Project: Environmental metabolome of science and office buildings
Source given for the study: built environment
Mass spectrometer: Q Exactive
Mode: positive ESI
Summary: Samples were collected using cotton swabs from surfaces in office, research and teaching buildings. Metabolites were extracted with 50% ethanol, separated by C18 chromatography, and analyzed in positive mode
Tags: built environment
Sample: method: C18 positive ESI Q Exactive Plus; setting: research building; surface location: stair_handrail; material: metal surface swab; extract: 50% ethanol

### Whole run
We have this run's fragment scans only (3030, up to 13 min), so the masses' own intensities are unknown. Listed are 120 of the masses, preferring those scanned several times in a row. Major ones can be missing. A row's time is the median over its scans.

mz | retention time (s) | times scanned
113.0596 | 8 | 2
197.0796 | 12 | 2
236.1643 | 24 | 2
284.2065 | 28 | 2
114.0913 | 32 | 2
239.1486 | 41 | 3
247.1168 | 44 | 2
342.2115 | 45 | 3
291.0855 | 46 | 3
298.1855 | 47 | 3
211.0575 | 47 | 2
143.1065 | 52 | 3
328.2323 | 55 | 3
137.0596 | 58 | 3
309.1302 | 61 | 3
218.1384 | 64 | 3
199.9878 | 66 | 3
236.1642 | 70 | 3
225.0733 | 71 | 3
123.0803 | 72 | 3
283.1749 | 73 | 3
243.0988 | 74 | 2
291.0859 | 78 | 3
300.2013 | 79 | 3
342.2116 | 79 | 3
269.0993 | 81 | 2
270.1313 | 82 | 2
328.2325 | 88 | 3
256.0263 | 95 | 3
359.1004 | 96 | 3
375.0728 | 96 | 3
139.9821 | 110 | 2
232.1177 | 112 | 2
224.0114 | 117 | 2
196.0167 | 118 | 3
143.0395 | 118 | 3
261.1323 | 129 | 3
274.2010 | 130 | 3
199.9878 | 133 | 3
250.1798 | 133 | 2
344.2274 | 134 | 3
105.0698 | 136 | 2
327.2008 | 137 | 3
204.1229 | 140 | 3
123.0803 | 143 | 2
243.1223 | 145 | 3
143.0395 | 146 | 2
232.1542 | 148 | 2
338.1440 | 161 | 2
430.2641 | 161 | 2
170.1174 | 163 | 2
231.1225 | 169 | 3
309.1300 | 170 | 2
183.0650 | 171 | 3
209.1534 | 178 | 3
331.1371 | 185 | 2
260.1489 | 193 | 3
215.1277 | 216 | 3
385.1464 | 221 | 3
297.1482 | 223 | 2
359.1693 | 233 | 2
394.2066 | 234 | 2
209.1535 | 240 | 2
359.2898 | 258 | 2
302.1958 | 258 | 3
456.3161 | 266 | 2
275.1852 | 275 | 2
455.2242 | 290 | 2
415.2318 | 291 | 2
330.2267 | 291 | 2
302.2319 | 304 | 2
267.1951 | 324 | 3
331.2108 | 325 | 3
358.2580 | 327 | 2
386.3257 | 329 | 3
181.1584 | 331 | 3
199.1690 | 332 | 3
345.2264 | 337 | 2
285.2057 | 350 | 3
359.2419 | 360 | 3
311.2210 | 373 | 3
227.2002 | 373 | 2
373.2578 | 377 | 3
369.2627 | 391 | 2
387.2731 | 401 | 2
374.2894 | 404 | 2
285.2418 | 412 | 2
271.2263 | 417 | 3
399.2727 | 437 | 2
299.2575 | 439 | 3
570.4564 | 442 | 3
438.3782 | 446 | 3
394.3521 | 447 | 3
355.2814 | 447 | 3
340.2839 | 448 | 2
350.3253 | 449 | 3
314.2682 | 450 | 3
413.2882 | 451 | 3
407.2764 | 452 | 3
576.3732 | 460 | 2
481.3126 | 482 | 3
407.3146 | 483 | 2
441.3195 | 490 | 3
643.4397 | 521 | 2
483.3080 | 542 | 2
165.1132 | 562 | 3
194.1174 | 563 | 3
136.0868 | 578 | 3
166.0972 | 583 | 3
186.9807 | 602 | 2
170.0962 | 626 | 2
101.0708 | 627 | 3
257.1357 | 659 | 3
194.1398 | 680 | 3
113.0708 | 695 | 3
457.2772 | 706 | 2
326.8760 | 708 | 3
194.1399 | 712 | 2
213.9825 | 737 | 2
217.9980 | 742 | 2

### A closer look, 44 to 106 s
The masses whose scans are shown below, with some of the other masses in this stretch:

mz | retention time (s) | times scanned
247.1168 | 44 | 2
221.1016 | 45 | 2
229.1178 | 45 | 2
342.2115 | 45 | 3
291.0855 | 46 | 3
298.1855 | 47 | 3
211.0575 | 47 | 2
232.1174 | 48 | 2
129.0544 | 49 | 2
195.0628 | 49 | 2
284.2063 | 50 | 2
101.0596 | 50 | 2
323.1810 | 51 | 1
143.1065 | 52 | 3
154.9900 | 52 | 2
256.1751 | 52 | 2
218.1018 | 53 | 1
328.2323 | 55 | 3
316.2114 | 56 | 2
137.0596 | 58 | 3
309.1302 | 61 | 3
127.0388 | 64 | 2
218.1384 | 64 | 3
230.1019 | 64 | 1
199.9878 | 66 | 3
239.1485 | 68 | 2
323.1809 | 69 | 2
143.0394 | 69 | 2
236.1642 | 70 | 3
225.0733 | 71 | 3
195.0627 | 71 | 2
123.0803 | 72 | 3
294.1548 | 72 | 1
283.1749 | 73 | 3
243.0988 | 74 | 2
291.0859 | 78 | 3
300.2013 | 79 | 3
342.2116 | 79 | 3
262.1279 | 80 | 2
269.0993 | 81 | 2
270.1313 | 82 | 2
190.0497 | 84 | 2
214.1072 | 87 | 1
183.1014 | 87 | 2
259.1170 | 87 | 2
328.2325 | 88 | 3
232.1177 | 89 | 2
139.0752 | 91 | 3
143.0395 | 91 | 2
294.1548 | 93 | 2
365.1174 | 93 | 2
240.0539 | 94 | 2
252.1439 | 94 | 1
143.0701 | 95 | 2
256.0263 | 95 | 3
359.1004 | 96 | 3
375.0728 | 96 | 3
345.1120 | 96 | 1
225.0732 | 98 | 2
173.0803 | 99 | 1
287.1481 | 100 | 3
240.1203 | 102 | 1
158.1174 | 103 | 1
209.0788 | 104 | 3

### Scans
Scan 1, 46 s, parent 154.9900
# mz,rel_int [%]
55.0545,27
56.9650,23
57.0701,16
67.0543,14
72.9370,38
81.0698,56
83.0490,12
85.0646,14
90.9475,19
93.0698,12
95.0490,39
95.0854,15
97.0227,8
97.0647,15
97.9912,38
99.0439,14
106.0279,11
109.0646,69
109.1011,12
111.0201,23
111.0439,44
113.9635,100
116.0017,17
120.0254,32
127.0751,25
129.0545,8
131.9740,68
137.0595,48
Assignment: Probably not a sample metabolite as such: iron adduct ion, FeC4H7N2O+. Confidence 0.93.

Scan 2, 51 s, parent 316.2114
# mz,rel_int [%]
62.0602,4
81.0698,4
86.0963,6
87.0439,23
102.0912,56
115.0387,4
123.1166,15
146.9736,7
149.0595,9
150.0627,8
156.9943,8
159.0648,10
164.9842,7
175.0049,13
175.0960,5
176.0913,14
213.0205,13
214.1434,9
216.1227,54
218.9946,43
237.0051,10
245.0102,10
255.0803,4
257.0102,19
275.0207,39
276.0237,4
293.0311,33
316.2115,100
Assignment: Best ion formula, uncertain: C16H30NO5+.

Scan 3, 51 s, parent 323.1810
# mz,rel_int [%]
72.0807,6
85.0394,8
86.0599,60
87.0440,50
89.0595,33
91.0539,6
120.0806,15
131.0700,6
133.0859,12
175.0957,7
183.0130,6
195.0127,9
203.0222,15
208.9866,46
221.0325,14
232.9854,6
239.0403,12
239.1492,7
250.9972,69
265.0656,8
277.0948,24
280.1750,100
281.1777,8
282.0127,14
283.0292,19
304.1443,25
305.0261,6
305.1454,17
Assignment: Losses from the precursor: HNCO to 280.1750. Low-mass fragments fit 133.0859 C6H13O3+, 131.0700 C6H11O3+, 120.0806 C8H10N+, 91.0539 C7H7+, 89.0595 C4H9O2+, 87.0440 C4H7O2+, 86.0599 C4H8NO+, 85.0394 C3H5N2O+, 72.0807 C4H10N+. Often a marker: 120.0806 (phenylalanine immonium), 89.0595 (polyethylene glycol unit); isomers are possible.

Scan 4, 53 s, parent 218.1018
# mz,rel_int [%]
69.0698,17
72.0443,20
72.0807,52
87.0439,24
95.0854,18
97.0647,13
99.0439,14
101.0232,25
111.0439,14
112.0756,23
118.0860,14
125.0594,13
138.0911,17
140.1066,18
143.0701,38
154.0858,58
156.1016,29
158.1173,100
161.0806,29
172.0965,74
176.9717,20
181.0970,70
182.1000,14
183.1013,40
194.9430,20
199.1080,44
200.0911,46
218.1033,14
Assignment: C9H16NO5+; most likely C9H15NO5 as [M+H]+. No structure assigned. Confidence 1.00. Class: Carboxylic acids and derivatives.
Possible structures for C9H15NO5 [M+H]+ (probability): O=C(O)CCCCCC(=O)NCC(=O)O (in silico) 0.16; 2-(3-carboxypropanoylamino)-3-methylbutanoic acid, CC(C)C(NC(=O)CCC(=O)O)C(=O)O 0.05; other 0.79
Annotated peaks: 69.0698: C5H9+ (C4H7NO5 lost); 72.0443: C3H6NO+ (C6H10O4 lost); 72.0807: C4H10N+ (C5H6O5 lost); 87.0439: C4H7O2+ (C5H9NO3 lost); 95.0854: C7H11+ (C2H5NO5 lost); 97.0647: C6H9O+ (C3H7NO4 lost); 99.0439: C5H7O2+ (C4H9NO3 lost); 101.0232: C4H5O3+ (C5H11NO2 lost); 111.0439: C6H7O2+ (C3H9NO3 lost); 112.0756: C6H10NO+ (C3H6O4 lost); 118.0860: C5H12NO2+ (C4H4O3 lost); 125.0594: C7H9O2+ (C2H7NO3 lost); 138.0911: C8H12NO+ (CH4O4 lost); 140.1066: C8H14NO+ (CH2O4 lost); 143.0701: C7H11O3+ (C2H5NO2 lost); 154.0858: C8H12NO2+ (CH2O2 + H2O lost); 156.1016: C8H14NO2+ (CH2O3 lost); 161.0806: C7H13O4+ (C2H3NO lost); 172.0965: C8H14NO3+ (CH2O2 lost); 200.0911: C9H14NO4+ (H2O lost); 218.1033: C9H16NO5+ precursor

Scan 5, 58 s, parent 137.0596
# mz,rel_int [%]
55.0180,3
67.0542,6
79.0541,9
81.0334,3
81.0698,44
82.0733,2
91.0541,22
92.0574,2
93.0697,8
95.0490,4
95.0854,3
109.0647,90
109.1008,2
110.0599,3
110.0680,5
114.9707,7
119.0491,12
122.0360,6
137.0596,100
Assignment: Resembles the [M+H]+ spectrum of 4-Methylcatechol (Cc1ccc(O)c(O)c1, m/z 125.0597); the precursor differs by +C. Formula C8H8O2, [M+H]+. The link is tentative.
Annotated peaks: 55.0180: C3H3O+ (C5H6O lost); 67.0542: C5H7+ (C3H2O2 lost); 79.0541: C6H7+ (C2H2O2 lost); 81.0334: C5H5O+ (C3H4O lost); 81.0698: C6H9+ (C2O2 lost); 91.0541: C7H7+ (CH2O2 lost); 93.0697: C7H9+ (CO2 lost); 95.0490: C6H7O+ (C2H2O lost); 109.0647: C7H9O+ (CO lost); 119.0491: C8H7O+ (H2O lost); 137.0596: C8H9O2+ precursor

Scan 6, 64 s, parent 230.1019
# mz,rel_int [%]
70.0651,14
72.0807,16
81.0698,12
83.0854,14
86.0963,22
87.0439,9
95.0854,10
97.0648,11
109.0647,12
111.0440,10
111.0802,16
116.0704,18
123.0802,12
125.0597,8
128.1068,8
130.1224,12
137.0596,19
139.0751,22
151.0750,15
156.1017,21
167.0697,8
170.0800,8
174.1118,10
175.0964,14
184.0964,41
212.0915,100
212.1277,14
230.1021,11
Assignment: C10H16NO5+; most likely C10H15NO5 as [M+H]+. No structure assigned. Confidence 0.94.
Possible structures for C10H15NO5 [M+H]+ (probability): 1-(4-carboxybutanoyl)pyrrolidine-2-carboxylic acid, O=C(O)CCCC(=O)N1CCCC1C(=O)O 0.33; CC(CC(=O)O)C(=O)N1CCCC1C(=O)O 0.04; other 0.63
Annotated peaks: 70.0651: C4H8N+ (C6H8O5 lost); 72.0807: C4H10N+ (C6H6O5 lost); 81.0698: C6H9+ (C4H7NO5 lost); 83.0854: C6H11+ (C4H5NO5 lost); 86.0963: C5H12N+ (C5H4O5 lost); 87.0439: C4H7O2+ (C6H9NO3 lost); 95.0854: C7H11+ (C3H5NO5 lost); 97.0648: C6H9O+ (C4H7NO4 lost); 109.0647: C7H9O+ (C3H7NO4 lost); 111.0440: C6H7O2+ (C4H9NO3 lost); 111.0802: C7H11O+ (C3H5NO4 lost); 116.0704: C5H10NO2+ (C5H6O3 lost); 123.0802: C8H11O+ (C2H5NO4 lost); 125.0597: C7H9O2+ (C3H7NO3 lost); 128.1068: C7H14NO+ (C3H2O4 lost); 130.1224: C7H16NO+ (C3O4 lost); 137.0596: C8H9O2+ (C2H7NO3 lost); 139.0751: C8H11O2+ (C2H5NO3 lost); 151.0750: C9H11O2+ (CH5NO3 lost); 156.1017: C8H14NO2+ (C2H2O3 lost); 167.0697: C9H11O3+ (CH5NO2 lost); 170.0800: C8H12NO3+ (C2H4O2 lost); 174.1118: C8H16NO3+ (C2O2 lost); 175.0964: C8H15O4+ (C2HNO lost); 184.0964: C9H14NO3+ (CH2O2 lost); 212.0915: C10H14NO4+ (H2O lost); 230.1021: C10H16NO5+ precursor

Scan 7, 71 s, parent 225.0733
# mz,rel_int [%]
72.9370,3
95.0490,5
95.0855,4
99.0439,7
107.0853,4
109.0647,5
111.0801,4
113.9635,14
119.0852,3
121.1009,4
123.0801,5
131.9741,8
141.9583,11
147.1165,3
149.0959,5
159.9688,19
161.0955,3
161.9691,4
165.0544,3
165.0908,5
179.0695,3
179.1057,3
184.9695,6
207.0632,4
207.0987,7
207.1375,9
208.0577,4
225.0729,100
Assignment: Composition C9H14NaO5+; not identified further. Another ion of the same compound would help confirm this.

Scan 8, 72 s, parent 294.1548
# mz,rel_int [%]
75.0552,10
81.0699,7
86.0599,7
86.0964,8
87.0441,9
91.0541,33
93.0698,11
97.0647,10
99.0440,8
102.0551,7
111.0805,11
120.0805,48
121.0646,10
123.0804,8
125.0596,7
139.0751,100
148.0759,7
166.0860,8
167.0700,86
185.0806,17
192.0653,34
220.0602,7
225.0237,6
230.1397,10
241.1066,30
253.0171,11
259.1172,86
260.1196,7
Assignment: Composition C12H24NO7+; not identified further. Confidence 0.99.
Annotated peaks: 81.0699: C6H9+; 87.0441: C4H7O2+; 91.0541: C7H7+; 93.0698: C7H9+; 97.0647: C6H9O+ (C6H15NO6 lost); 99.0440: C5H7O2+ (C7H17NO5 lost); 111.0805: C7H11O+ (C5H13NO6 lost); 121.0646: C8H9O+; 123.0804: C8H11O+; 125.0596: C7H9O2+; 139.0751: C8H11O2+; 166.0860: C9H12NO2+; 167.0700: C9H11O3+; 185.0806: C9H13O4+; 192.0653: C10H10NO3+; 241.1066: C12H17O5+ (2 H2O + NH3 lost); 259.1172: C12H19O6+ (H2O + NH3 lost)

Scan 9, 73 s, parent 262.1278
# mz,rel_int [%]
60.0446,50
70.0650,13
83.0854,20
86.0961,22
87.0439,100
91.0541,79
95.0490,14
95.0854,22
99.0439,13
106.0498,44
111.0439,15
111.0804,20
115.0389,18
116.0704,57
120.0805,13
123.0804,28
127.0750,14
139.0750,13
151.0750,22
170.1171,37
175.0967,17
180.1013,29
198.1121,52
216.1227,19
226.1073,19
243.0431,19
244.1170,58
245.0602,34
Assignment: C11H20NO6+; most likely C11H19NO6 as [M+H]+. No structure assigned. Confidence 0.96.
Possible structures for C11H19NO6 [M+H]+ (probability): O=C(O)CCCCCCC(=O)NC(CO)C(=O)O (in silico) 0.18; other 0.82
Annotated peaks: 60.0446: C2H6NO+; 70.0650: C4H8N+ (C7H12O6 lost); 83.0854: C6H11+ (C5H9NO6 lost); 86.0961: C5H12N+ (C6H8O6 lost); 87.0439: C4H7O2+ (C7H13NO4 lost); 91.0541: C7H7+; 95.0490: C6H7O+ (C5H13NO5 lost); 95.0854: C7H11+ (C4H9NO6 lost); 99.0439: C5H7O2+ (C6H13NO4 lost); 106.0498: C3H8NO3+ (C8H12O3 lost); 111.0439: C6H7O2+ (C5H13NO4 lost); 111.0804: C7H11O+ (C4H9NO5 lost); 115.0389: C5H7O3+ (C6H13NO3 lost); 116.0704: C5H10NO2+ (C6H10O4 lost); 120.0805: C8H10N+; 123.0804: C8H11O+ (C3H9NO5 lost); 127.0750: C7H11O2+ (C4H9NO4 lost); 139.0750: C8H11O2+ (C3H9NO4 lost); 151.0750: C9H11O2+; 170.1171: C9H16NO2+ (C2H4O4 lost); 175.0967: C8H15O4+ (C3H5NO2 lost); 180.1013: C10H14NO2+; 198.1121: C10H16NO3+ (CH2O2 + H2O lost); 216.1227: C10H18NO4+ (CH2O2 lost); 226.1073: C11H16NO4+ (2 H2O lost); 244.1170: C11H18NO5+ (H2O lost)

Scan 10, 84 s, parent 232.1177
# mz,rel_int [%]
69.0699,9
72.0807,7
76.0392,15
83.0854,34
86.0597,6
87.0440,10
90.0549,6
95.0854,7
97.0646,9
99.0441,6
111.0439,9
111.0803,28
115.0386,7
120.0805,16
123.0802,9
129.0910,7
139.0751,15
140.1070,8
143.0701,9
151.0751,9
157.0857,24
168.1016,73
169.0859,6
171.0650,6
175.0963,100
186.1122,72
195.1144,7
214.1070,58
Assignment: [M+H]+ of C10H17NO5. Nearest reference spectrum Suberyl glycine, O=C(O)CCCCCCC(O)=NCC(=O)O; the fit is partial, so an isomer is as likely. (Organic acids and derivatives / Carboxylic acids and derivatives).
Annotated peaks: 69.0699: C5H9+ (C5H9NO5 lost); 76.0392: C2H6NO2+ (C8H12O3 lost); 83.0854: C6H11+ (C4H7NO5 lost); 95.0854: C7H11+ (C3H7NO5 lost); 111.0803: C7H11O+ (C3H7NO4 lost); 123.0802: C8H11O+ (C2H7NO4 lost); 129.0910: C7H13O2+ (C3H5NO3 lost); 139.0751: C8H11O2+ (C2H7NO3 lost); 140.1070: C8H14NO+ (C2H4O4 lost); 151.0751: C9H11O2+; 157.0857: C8H13O3+ (C2H5NO2 lost); 168.1016: C9H14NO2+ (CH2O2 + H2O lost); 175.0963: C8H15O4+ (C2H3NO lost); 186.1122: C9H16NO3+ (CH2O2 lost); 214.1070: C10H16NO4+ (H2O lost)

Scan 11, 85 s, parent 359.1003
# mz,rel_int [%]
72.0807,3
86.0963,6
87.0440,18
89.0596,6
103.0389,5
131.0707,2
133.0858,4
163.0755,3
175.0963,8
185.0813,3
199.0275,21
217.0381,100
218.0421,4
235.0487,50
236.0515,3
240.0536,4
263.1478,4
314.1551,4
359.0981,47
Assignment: Low-mass fragments fit 103.0389 C4H7O3+, 89.0596 C4H9O2+, 87.0440 C4H7O2+, 86.0963 C5H12N+.

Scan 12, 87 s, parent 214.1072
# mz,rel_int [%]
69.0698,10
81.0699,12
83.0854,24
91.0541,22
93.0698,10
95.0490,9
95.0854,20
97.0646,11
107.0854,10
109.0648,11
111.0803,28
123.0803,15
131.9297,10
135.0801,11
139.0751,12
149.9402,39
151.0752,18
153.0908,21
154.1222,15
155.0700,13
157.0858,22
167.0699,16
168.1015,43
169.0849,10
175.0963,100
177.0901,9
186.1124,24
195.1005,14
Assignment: Elutes with scan 10, and together they fit one molecule, C10H17NO5, as [M+H]+ there and [M+H-H2O]+ here. The ion is then C10H16NO4+.
Annotated peaks: 69.0698: C5H9+ (C5H7NO4 lost); 81.0699: C6H9+ (C4H7NO4 lost); 83.0854: C6H11+ (C4H5NO4 lost); 91.0541: C7H7+ (C3H9NO4 lost); 93.0698: C7H9+ (C3H7NO4 lost); 95.0490: C6H7O+ (C4H9NO3 lost); 95.0854: C7H11+ (C3H5NO4 lost); 97.0646: C6H9O+ (C4H7NO3 lost); 107.0854: C8H11+ (C2H5NO4 lost); 109.0648: C7H9O+ (C3H7NO3 lost); 111.0803: C7H11O+ (C3H5NO3 lost); 123.0803: C8H11O+ (C2H5NO3 lost); 135.0801: C9H11O+ (CH5NO3 lost); 139.0751: C8H11O2+ (C2H5NO2 lost); 151.0752: C9H11O2+ (CH5NO2 lost); 153.0908: C9H13O2+ (CH3NO2 lost); 155.0700: C8H11O3+ (C2H5NO lost); 157.0858: C8H13O3+ (C2H3NO lost); 167.0699: C9H11O3+ (CH5NO lost); 168.1015: C9H14NO2+ (CH2O2 lost); 169.0849: C9H13O3+ (CH3NO lost); 175.0963: C8H15O4+ (C2HN lost); 186.1124: C9H16NO3+ (CO lost)

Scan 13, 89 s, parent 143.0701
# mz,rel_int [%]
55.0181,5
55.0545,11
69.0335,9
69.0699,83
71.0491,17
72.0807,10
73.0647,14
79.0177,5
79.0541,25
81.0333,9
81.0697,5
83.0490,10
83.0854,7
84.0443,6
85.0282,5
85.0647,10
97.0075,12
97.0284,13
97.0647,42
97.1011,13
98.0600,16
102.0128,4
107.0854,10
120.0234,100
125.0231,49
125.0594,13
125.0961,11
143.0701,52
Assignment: Composition C7H11O3+; not identified further. Confidence 1.00.
Possible structures (probability): pimelic acid, O=C(O)CCCCCC(=O)O as [M+H-H2O]+ 0.19; 3-methyloxepane-2,7-dione, CC1CCCC(=O)OC1=O as [M+H]+ 0.07; oxocane-2,7-dione, O=C1CCCCC(=O)OC1 as [M+H]+ 0.04; other 0.70
Annotated peaks: 55.0181: C3H3O+ (C4H8O2 lost); 55.0545: C4H7+ (C3H4O3 lost); 69.0335: C4H5O+ (C3H6O2 lost); 69.0699: C5H9+ (C2H2O3 lost); 71.0491: C4H7O+ (C3H4O2 lost); 73.0647: C4H9O+ (C3H2O2 lost); 79.0177: C5H3O+; 79.0541: C6H7+ (CH2O2 + H2O lost); 81.0333: C5H5O+ (C2H6O2 lost); 81.0697: C6H9+ (CH2O3 lost); 83.0490: C5H7O+ (C2H4O2 lost); 85.0282: C4H5O2+ (C3H6O lost); 85.0647: C5H9O+ (C2H2O2 lost); 97.0284: C5H5O2+ (C2H6O lost); 97.0647: C6H9O+ (CH2O2 lost); 125.0594: C7H9O2+ (H2O lost); 143.0701: C7H11O3+ precursor

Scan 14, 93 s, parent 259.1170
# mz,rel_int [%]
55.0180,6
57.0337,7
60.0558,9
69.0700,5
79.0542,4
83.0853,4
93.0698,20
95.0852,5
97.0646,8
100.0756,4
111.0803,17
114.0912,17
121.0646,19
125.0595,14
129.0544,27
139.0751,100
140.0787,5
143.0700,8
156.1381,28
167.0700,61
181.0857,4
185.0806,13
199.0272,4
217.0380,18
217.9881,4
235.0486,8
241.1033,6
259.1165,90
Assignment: Composition C12H19O6+; not identified further. Confidence 0.99.
Annotated peaks: 55.0180: C3H3O+; 57.0337: C3H5O+; 69.0700: C5H9+ (C7H10O6 lost); 79.0542: C6H7+ (C6H12O6 lost); 83.0853: C6H11+ (C6H8O6 lost); 93.0698: C7H9+ (C5H10O6 lost); 95.0852: C7H11+ (C5H8O6 lost); 97.0646: C6H9O+ (C6H10O5 lost); 111.0803: C7H11O+ (C5H8O5 lost); 121.0646: C8H9O+ (C4H10O5 lost); 125.0595: C7H9O2+ (C5H10O4 lost); 129.0544: C6H9O3+ (C6H10O3 lost); 139.0751: C8H11O2+ (C4H8O4 lost); 143.0700: C7H11O3+ (C5H8O3 lost); 167.0700: C9H11O3+ (C3H8O3 lost); 185.0806: C9H13O4+ (C3H6O2 lost); 259.1165: C12H19O6+ precursor

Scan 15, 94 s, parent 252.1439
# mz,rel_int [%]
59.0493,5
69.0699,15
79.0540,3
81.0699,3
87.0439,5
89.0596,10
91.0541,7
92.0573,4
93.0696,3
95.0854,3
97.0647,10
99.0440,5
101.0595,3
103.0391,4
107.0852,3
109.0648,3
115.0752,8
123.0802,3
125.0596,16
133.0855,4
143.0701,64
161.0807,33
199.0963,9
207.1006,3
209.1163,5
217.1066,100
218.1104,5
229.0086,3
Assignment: C10H22NO6+; most likely C10H18O6 as [M+NH4]+. No structure assigned. Confidence 0.98. Class: Hydroxy acids and derivatives.
Possible structures for C10H18O6 [M+NH4]+ (probability): 7-(2,3-dihydroxypropoxy)-7-oxoheptanoic acid, O=C(O)CCCCCC(=O)OCC(O)CO (in silico) 0.13; O=C(O)CCCCCC(=O)OC(CO)CO (in silico) 0.05; other 0.82
Annotated peaks: 59.0493: C3H7O+ (C7H15NO5 lost); 69.0699: C5H9+ (C5H13NO6 lost); 87.0439: C4H7O2+ (C6H15NO4 lost); 89.0596: C4H9O2+ (C6H13NO4 lost); 91.0541: C7H7+; 97.0647: C6H9O+; 99.0440: C5H7O2+; 115.0752: C6H11O2+ (C4H11NO4 lost); 125.0596: C7H9O2+; 143.0701: C7H11O3+; 161.0807: C7H13O4+ (C3H9NO2 lost); 199.0963: C10H15O4+ (2 H2O + NH3 lost); 217.1066: C10H17O5+ (H2O + NH3 lost)

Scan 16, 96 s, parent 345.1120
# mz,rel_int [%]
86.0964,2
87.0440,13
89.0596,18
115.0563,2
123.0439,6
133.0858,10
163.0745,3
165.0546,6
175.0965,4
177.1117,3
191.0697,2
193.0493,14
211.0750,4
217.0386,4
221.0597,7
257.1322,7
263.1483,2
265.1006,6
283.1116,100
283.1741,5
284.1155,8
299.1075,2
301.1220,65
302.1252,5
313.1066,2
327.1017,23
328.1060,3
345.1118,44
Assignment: The ion is best explained as C22H17O4+.
Annotated peaks: 87.0440: C4H7O2+; 123.0439: C7H7O2+; 165.0546: C9H9O3+ (C13H8O lost); 193.0493: C10H9O4+ (C12H8 lost); 221.0597: C15H9O2+ (C7H8O2 lost); 257.1322: C20H17+ (C2O4 lost); 265.1006: C21H13+ (CH4O4 lost); 283.1116: C21H15O+ (CH2O3 lost); 301.1220: C21H17O2+ (CO2 lost); 327.1017: C22H15O3+ (H2O lost); 345.1118: C22H17O4+ precursor

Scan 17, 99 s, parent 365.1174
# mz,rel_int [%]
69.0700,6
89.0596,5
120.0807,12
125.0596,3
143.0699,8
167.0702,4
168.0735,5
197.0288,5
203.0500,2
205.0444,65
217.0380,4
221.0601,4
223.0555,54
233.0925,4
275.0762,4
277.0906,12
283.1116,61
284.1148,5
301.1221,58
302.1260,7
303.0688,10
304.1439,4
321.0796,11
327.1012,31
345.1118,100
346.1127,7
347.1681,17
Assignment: Losses from the precursor: HF to 345.1118. Low-mass fragments fit 143.0699 C7H11O3+, 120.0807 C8H10N+, 89.0596 C4H9O2+, 69.0700 C5H9+.

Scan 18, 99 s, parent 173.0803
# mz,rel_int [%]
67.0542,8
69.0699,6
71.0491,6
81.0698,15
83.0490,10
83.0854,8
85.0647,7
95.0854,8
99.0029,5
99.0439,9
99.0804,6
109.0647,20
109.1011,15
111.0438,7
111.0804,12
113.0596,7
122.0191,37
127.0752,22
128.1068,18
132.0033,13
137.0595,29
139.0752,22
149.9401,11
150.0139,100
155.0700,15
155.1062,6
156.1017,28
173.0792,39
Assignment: Composition C8H13O4+; not identified further. Much of the strong signal is not assigned to this ion.

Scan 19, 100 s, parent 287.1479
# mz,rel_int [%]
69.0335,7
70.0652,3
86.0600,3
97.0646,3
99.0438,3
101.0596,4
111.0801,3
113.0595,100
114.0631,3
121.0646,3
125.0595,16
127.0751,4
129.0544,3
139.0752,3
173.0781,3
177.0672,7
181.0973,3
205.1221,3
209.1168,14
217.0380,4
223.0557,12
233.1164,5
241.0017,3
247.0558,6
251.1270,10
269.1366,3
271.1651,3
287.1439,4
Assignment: Tentatively C=C(C)C(=O)OCCOCCOCCOC(=O)C(=C)C (C14H22O6, [M+H]+). Confidence 0.52.
Possible structures for C14H22O6 [M+H]+ (probability): C=C(C)C(=O)OCCOCCOCCOC(=O)C(=C)C 0.52; other 0.48
Annotated peaks: 69.0335: C4H5O+; 113.0595: C6H9O2+ (C8H14O4 lost); 125.0595: C7H9O2+ (C7H14O4 lost); 127.0751: C7H11O2+ (C7H12O4 lost); 209.1168: C12H17O3+ (C2H6O3 lost); 233.1164: C14H17O3+ (3 H2O lost); 251.1270: C14H19O4+ (2 H2O lost)

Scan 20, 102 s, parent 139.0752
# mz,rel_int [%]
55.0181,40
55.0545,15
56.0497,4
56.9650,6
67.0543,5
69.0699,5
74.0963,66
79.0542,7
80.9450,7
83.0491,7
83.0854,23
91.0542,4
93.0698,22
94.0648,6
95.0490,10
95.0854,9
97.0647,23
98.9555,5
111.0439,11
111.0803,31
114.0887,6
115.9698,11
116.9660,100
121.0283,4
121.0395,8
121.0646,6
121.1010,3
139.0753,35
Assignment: Composition C8H11O2+; not identified further. Confidence 0.96.
Annotated peaks: 55.0181: C3H3O+ (C5H8O lost); 55.0545: C4H7+ (C4H4O2 lost); 67.0543: C5H7+ (C3H4O2 lost); 69.0699: C5H9+ (C3H2O2 lost); 79.0542: C6H7+ (C2H4O2 lost); 83.0491: C5H7O+ (C3H4O lost); 83.0854: C6H11+ (C2O2 lost); 91.0542: C7H7+ (CH4O2 lost); 93.0698: C7H9+ (CH2O2 lost); 95.0490: C6H7O+ (C2H4O lost); 95.0854: C7H11+ (CO2 lost); 97.0647: C6H9O+ (C2H2O lost); 111.0439: C6H7O2+ (C2H4 lost); 111.0803: C7H11O+ (CO lost); 121.0646: C8H9O+ (H2O lost); 139.0753: C8H11O2+ precursor

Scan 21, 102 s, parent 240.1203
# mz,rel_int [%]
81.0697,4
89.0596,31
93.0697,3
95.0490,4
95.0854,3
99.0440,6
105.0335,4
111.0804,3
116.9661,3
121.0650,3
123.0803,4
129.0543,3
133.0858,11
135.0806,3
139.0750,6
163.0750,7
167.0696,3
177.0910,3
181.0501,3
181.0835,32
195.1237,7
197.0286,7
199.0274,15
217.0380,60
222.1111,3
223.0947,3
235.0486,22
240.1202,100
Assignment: Composition C10H19NNaO4+; not identified further. Another ion of the same compound would help confirm this.

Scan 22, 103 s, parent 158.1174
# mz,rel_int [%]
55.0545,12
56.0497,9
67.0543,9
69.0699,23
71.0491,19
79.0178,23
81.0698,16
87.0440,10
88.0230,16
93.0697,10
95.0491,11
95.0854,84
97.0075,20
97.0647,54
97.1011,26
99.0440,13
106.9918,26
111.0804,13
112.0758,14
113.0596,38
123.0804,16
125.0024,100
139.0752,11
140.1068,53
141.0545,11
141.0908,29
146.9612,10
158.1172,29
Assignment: Composition C8H16NO2+; not identified further. Confidence 0.99.
Annotated peaks: 55.0545: C4H7+ (C4H9NO2 lost); 56.0497: C3H6N+ (C5H10O2 lost); 67.0543: C5H7+ (C3H9NO2 lost); 69.0699: C5H9+ (C3H7NO2 lost); 71.0491: C4H7O+ (C4H9NO lost); 79.0178: C5H3O+; 81.0698: C6H9+ (C2H7NO2 lost); 87.0440: C4H7O2+ (C4H9N lost); 93.0697: C7H9+; 95.0491: C6H7O+; 95.0854: C7H11+ (CH5NO2 lost); 97.0647: C6H9O+ (C2H7NO lost); 97.1011: C7H13+ (CH3NO2 lost); 99.0440: C5H7O2+ (C3H9N lost); 111.0804: C7H11O+ (CH5NO lost); 112.0758: C6H10NO+ (C2H6O lost); 113.0596: C6H9O2+ (C2H7N lost); 123.0804: C8H11O+ (H2O + NH3 lost); 140.1068: C8H14NO+ (H2O lost); 141.0908: C8H13O2+ (NH3 lost); 158.1172: C8H16NO2+ precursor

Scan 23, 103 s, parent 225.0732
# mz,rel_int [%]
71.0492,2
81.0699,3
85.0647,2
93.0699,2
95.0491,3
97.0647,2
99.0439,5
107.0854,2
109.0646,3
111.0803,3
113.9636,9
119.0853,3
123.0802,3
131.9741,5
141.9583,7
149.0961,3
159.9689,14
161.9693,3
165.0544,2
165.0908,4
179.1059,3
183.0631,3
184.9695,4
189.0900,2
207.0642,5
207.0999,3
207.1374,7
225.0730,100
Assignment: Best ion formula, uncertain: C9H14NaO5+. Another ion of the same compound would help confirm this.

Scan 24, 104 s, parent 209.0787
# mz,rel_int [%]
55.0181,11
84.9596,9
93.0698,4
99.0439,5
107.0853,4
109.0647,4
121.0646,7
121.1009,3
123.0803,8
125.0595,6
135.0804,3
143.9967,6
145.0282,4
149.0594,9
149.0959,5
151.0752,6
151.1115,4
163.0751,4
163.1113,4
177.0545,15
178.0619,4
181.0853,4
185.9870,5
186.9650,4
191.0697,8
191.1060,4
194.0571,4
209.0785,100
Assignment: Best ion formula, uncertain: C9H14NaO4+. Another ion of the same compound would help confirm this.

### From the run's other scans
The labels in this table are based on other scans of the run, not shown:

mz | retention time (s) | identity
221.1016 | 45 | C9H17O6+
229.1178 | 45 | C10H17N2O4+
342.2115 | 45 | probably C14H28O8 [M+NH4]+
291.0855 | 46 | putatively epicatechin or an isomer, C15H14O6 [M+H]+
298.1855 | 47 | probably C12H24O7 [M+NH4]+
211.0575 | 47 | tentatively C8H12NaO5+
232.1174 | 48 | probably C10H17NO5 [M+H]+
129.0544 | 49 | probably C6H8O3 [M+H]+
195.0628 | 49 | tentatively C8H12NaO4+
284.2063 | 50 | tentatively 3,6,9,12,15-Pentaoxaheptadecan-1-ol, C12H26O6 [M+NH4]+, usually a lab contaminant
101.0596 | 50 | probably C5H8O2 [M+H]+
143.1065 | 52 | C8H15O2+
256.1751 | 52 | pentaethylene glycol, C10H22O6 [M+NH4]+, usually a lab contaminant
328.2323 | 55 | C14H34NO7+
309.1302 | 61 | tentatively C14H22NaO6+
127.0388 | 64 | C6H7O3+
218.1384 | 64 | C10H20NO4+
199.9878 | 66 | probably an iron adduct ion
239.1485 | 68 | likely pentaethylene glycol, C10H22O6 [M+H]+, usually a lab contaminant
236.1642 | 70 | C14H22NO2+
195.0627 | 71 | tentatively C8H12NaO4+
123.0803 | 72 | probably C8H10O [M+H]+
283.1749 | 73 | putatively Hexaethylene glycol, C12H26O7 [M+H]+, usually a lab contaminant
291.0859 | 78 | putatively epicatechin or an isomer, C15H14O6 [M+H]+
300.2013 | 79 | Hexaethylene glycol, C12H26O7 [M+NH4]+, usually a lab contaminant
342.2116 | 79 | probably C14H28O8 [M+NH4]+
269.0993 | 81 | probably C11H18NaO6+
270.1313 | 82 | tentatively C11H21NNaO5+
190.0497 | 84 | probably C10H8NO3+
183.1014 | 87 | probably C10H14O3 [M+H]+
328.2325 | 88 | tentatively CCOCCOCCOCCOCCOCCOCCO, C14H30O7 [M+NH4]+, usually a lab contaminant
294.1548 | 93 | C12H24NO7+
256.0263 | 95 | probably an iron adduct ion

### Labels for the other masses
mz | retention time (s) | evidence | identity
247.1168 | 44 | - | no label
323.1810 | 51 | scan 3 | no label
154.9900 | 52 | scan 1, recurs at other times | probably an iron adduct ion (perhaps background, or a peak's tail)
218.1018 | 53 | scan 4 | probably C9H15NO5 [M+H]+
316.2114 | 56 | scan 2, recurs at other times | tentatively C16H30NO5+ (perhaps background, or a peak's tail)
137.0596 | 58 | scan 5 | probably C8H8O2 [M+H]+
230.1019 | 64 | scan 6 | probably C10H15NO5 [M+H]+
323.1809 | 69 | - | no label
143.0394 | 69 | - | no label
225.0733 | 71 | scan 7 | probably C9H14NaO5+
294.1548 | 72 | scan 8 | C12H24NO7+
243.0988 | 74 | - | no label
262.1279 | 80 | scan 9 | probably C11H19NO6 [M+H]+
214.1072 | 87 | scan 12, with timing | probably [M+H-H2O]+ of the molecule that gives 232.1177 (tentatively Suberyl glycine or an isomer)
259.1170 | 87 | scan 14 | C12H19O6+
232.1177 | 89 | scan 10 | tentatively Suberyl glycine or an isomer, C10H17NO5 [M+H]+
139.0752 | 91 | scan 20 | C8H11O2+
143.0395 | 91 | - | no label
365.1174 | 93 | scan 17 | no label
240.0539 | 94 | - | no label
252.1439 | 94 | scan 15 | probably C10H18O6 [M+NH4]+
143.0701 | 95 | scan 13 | C7H11O3+
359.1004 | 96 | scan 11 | no label
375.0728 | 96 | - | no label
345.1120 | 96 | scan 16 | C22H17O4+
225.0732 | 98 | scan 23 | tentatively C9H14NaO5+
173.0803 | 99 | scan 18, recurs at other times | probably C8H13O4+ (the spectrum may be mixed) (perhaps background, or a peak's tail)
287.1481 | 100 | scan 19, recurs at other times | tentatively C=C(C)C(=O)OCCOCCOCCOC(=O)C(=C)C, C14H22O6 [M+H]+, usually a lab contaminant (perhaps background, or a peak's tail)
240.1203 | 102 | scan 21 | probably C10H19NNaO4+
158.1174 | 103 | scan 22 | C8H16NO2+
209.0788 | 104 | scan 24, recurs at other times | tentatively C9H14NaO4+ (perhaps background, or a peak's tail)

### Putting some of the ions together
- At 89 s, 2 masses probably come from one molecule, tentatively Suberyl glycine or an isomer (C10H17NO5): 232.1177 [M+H]+ and 214.1072 [M+H-H2O]+.